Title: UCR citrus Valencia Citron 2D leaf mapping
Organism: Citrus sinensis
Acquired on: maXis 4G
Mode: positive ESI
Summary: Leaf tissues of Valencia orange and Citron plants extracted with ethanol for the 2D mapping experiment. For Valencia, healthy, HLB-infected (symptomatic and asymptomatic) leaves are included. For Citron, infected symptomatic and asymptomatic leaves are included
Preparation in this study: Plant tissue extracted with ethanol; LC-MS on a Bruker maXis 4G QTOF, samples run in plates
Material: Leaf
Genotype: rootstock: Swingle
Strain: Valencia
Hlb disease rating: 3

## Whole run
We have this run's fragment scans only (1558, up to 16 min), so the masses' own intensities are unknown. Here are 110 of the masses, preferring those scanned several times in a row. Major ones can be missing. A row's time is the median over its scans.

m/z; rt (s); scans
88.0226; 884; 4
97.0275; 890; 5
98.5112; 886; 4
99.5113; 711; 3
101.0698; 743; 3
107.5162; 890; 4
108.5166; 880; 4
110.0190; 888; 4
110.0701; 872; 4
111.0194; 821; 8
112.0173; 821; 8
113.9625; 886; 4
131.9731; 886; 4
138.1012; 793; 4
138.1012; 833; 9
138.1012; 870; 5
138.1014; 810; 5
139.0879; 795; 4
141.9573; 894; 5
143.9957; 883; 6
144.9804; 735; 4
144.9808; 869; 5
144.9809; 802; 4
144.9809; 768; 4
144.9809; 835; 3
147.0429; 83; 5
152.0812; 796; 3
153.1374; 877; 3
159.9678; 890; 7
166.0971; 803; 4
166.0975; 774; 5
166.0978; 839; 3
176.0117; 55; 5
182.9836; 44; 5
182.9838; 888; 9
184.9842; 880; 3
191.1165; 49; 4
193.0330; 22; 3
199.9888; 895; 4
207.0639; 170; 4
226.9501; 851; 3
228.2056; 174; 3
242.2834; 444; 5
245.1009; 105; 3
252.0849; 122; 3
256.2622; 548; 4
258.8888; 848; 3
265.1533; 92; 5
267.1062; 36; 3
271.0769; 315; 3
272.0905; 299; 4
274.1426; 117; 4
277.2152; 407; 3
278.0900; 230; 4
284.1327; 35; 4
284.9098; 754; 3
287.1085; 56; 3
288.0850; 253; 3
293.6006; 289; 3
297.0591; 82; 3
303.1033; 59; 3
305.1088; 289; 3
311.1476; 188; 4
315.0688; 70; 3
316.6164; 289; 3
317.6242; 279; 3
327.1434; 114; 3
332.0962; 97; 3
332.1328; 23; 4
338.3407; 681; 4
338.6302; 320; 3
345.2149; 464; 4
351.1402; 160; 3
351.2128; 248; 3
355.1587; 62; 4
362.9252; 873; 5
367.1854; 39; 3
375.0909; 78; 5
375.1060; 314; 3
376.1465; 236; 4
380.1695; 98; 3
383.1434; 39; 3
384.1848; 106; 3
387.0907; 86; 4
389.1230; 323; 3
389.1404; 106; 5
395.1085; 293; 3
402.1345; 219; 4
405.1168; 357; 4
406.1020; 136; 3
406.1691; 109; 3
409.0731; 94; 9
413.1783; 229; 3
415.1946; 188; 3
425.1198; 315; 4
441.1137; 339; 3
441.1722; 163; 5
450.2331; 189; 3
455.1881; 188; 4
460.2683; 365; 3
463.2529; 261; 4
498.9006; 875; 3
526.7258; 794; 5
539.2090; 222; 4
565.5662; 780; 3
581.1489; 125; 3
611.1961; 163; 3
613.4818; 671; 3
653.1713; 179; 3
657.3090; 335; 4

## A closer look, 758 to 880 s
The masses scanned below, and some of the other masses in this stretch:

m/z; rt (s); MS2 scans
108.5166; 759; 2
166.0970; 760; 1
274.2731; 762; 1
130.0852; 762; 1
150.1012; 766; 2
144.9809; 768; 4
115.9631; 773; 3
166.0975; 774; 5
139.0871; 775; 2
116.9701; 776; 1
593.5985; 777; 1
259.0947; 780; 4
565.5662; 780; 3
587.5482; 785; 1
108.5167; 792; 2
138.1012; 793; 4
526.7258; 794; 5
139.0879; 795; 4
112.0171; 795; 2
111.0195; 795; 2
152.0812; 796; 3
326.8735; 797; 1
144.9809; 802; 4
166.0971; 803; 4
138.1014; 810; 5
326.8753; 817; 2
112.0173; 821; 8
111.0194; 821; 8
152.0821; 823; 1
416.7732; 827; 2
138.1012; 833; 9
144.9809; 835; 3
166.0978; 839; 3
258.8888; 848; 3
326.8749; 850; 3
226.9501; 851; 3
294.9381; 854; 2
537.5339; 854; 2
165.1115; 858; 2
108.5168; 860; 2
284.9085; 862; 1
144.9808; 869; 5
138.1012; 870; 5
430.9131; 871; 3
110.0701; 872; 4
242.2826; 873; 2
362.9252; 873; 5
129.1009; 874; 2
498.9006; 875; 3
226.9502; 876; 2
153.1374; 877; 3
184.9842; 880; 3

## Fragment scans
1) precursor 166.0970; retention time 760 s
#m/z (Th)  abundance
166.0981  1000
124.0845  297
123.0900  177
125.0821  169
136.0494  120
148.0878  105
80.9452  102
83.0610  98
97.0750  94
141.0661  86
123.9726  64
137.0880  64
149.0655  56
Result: Ion formula C8H12N3O+; adduct and structure open. A better scan would help confirm this.

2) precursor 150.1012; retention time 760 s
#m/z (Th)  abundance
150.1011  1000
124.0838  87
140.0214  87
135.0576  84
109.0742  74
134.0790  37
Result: Ion formula probably C8H12N3+. A better scan would help confirm this.

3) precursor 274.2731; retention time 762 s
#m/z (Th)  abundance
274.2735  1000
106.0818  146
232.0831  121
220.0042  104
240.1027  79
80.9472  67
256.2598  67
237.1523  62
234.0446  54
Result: Ion formula probably C16H36NO2+. A better scan would help confirm this.

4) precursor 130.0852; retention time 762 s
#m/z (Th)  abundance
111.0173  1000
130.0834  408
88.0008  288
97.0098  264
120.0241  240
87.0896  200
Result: Ion formula probably C6H12NO2+. A better scan would help confirm this. Some main peaks are unassigned, so the spectrum may be mixed.

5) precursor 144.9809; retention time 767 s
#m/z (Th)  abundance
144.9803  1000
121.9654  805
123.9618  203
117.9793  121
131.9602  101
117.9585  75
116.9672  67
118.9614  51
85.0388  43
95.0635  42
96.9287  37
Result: Likely inorganic or metal-containing ion. Estimated probability 0.80.

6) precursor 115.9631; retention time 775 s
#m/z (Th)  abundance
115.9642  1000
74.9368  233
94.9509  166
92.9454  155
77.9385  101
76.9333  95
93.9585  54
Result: Likely inorganic or metal-containing ion. Estimated probability 0.80.

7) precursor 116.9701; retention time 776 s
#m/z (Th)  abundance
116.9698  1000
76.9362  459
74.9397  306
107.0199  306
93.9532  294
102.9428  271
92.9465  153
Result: Likely inorganic or metal-containing ion. A better scan would help confirm this. Estimated probability 0.67.

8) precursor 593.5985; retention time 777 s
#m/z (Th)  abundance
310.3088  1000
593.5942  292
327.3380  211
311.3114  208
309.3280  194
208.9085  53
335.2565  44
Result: [M+H]+ of C38H76N2O2; probably CCCCCCCCCCCCCCCCCC(=O)NCCNC(=O)CCCCCCCCCCCCCCCCC or a near isomer. Estimated probability 0.72.
Peak assignments:
m/z 593.5942 precursor
m/z 327.3380 C20H43N2O+
m/z 310.3088 C20H40NO+
m/z 309.3280 C20H41N2+

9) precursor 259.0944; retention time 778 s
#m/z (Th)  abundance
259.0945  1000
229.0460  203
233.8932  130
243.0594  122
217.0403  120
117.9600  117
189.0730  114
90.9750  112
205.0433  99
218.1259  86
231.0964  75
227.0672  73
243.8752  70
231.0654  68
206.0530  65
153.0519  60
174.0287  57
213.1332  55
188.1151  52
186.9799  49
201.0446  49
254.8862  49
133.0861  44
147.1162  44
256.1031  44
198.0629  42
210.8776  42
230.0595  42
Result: Ion formula C15H15O4+; adduct and structure open. A better scan would help confirm this.

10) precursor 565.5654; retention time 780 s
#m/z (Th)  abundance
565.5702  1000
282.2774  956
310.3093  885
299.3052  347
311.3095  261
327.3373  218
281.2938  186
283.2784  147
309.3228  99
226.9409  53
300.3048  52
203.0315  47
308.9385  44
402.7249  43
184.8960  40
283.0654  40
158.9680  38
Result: [M+H]+ of C36H72N2O2; probably N-[2-(hexadecanoylamino)ethyl]octadecanamide, CCCCCCCCCCCCCCCCCC(=O)NCCNC(=O)CCCCCCCCCCCCCCC or a near isomer. Estimated probability 0.71.
Peak assignments:
m/z 565.5702 precursor
m/z 327.3373 C20H43N2O+
m/z 310.3093 C20H40NO+
m/z 299.3052 C18H39N2O+
m/z 282.2774 C18H36NO+
m/z 281.2938 C18H37N2+

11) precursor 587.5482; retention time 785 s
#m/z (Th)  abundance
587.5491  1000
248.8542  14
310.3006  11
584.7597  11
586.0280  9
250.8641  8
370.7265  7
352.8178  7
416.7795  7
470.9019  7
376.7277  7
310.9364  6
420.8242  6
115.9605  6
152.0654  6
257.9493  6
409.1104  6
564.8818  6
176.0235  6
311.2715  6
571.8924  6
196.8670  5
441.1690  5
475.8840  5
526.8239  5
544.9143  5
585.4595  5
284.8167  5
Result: Comes out with scan 10, and the two masses fit one molecule, C36H72N2O2, as [M+H]+ there and [M+Na]+ here. That would make the ion C36H72N2NaO2+.

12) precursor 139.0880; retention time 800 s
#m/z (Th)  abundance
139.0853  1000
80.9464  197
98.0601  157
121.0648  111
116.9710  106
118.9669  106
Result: Ion formula probably C7H11N2O+. A better scan would help confirm this.

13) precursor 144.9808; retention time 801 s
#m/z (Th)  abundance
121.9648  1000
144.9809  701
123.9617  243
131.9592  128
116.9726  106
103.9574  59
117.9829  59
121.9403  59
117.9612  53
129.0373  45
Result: Likely inorganic or metal-containing ion. Estimated probability 0.80.

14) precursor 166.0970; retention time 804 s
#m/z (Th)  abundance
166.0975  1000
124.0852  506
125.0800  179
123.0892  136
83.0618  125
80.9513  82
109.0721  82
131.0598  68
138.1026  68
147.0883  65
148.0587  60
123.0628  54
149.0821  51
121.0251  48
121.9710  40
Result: Ion formula C8H12N3O+; adduct and structure open. A better scan would help confirm this.

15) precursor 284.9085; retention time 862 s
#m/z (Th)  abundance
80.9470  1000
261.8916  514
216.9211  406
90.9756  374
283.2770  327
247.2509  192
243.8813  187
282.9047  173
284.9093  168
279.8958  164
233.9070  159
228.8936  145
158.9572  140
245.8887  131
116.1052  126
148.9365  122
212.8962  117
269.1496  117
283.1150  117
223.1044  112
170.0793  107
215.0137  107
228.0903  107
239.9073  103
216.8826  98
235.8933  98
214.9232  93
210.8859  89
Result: Ion formula probably C8HN2O4S3+. Some main peaks are unassigned, so the spectrum may be mixed.

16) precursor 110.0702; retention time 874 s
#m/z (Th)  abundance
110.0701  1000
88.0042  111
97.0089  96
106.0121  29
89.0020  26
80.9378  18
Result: Ion formula C5H8N3+; adduct and structure open. A better scan would help confirm this.

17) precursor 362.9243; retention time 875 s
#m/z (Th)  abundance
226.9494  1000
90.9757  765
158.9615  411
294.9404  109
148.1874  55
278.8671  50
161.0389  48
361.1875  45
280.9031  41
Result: Likely salt cluster ion. Estimated probability 0.80.

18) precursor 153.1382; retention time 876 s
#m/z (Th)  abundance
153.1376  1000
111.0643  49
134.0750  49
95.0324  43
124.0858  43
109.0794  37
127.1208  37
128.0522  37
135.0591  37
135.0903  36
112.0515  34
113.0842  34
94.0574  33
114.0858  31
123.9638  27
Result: Ion formula probably C9H17N2+. A better scan would help confirm this.

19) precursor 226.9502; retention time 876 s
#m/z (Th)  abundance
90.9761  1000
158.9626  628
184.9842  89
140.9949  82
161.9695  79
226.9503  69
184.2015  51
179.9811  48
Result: Likely salt cluster ion. A better scan would help confirm this. Estimated probability 0.95.

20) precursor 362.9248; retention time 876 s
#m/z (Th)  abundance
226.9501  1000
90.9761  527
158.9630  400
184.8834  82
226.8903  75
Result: Likely salt cluster ion. Estimated probability 0.80.

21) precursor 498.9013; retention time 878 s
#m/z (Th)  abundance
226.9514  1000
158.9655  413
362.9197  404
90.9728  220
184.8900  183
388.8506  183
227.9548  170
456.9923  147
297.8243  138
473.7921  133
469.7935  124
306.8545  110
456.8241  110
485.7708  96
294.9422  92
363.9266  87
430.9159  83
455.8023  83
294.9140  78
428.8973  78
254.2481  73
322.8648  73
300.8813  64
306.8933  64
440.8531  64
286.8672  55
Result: Likely salt cluster ion. A better scan would help confirm this. Estimated probability 0.76.

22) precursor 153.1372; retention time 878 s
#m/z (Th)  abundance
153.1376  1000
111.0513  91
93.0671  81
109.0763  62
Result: Ion formula probably C9H17N2+. A better scan would help confirm this.

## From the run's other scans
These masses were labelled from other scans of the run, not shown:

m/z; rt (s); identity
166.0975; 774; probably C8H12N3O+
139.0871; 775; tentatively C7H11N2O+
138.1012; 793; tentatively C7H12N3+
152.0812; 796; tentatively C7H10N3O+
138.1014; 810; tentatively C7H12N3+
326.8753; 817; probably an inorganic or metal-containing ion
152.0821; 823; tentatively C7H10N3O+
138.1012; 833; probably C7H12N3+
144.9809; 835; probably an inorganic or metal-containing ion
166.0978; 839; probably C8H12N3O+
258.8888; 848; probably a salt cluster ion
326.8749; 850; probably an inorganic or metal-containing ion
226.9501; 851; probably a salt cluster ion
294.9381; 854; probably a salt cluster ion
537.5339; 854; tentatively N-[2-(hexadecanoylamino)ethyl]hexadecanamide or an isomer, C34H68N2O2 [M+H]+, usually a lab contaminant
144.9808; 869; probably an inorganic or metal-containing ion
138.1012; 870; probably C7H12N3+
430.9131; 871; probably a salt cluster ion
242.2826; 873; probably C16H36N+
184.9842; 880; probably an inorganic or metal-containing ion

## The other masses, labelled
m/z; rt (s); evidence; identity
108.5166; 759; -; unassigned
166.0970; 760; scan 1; probably C8H12N3O+
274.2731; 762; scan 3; tentatively C16H36NO2+
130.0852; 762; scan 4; tentatively C6H12NO2+ (the spectrum may be mixed)
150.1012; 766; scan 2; tentatively C8H12N3+
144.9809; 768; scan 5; probably an inorganic or metal-containing ion
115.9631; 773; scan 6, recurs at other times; probably an inorganic or metal-containing ion (perhaps background, or a peak's tail)
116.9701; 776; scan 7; probably an inorganic or metal-containing ion
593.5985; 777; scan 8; likely CCCCCCCCCCCCCCCCCC(=O)NCCNC(=O)CCCCCCCCCCCCCCCCC or an isomer, C38H76N2O2 [M+H]+, usually a lab contaminant
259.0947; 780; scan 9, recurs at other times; probably C15H15O4+ (perhaps background, or a peak's tail)
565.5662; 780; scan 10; likely N-[2-(hexadecanoylamino)ethyl]octadecanamide or an isomer, C36H72N2O2 [M+H]+, usually a lab contaminant
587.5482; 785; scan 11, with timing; probably [M+Na]+ of the molecule that gives 565.5662 (likely N-[2-(hexadecanoylamino)ethyl]octadecanamide or an isomer), usually a lab contaminant
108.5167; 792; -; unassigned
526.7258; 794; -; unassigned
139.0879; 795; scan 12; tentatively C7H11N2O+
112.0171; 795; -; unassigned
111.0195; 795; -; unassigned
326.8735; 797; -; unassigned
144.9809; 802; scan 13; probably an inorganic or metal-containing ion
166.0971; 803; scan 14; probably C8H12N3O+
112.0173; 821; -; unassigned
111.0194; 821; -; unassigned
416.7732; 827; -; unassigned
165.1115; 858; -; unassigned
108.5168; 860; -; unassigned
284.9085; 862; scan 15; tentatively C8HN2O4S3+ (the spectrum may be mixed)
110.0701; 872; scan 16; probably C5H8N3+
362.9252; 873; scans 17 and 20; probably a salt cluster ion
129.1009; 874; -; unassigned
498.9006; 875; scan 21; probably a salt cluster ion
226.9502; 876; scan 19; probably a salt cluster ion
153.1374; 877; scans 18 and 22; tentatively C9H17N2+

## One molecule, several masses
- At 780 s, 2 masses probably come from one molecule, likely N-[2-(hexadecanoylamino)ethyl]octadecanamide or an isomer (C36H72N2O2), usually a lab contaminant: 565.5662 [M+H]+ and 587.5482 [M+Na]+.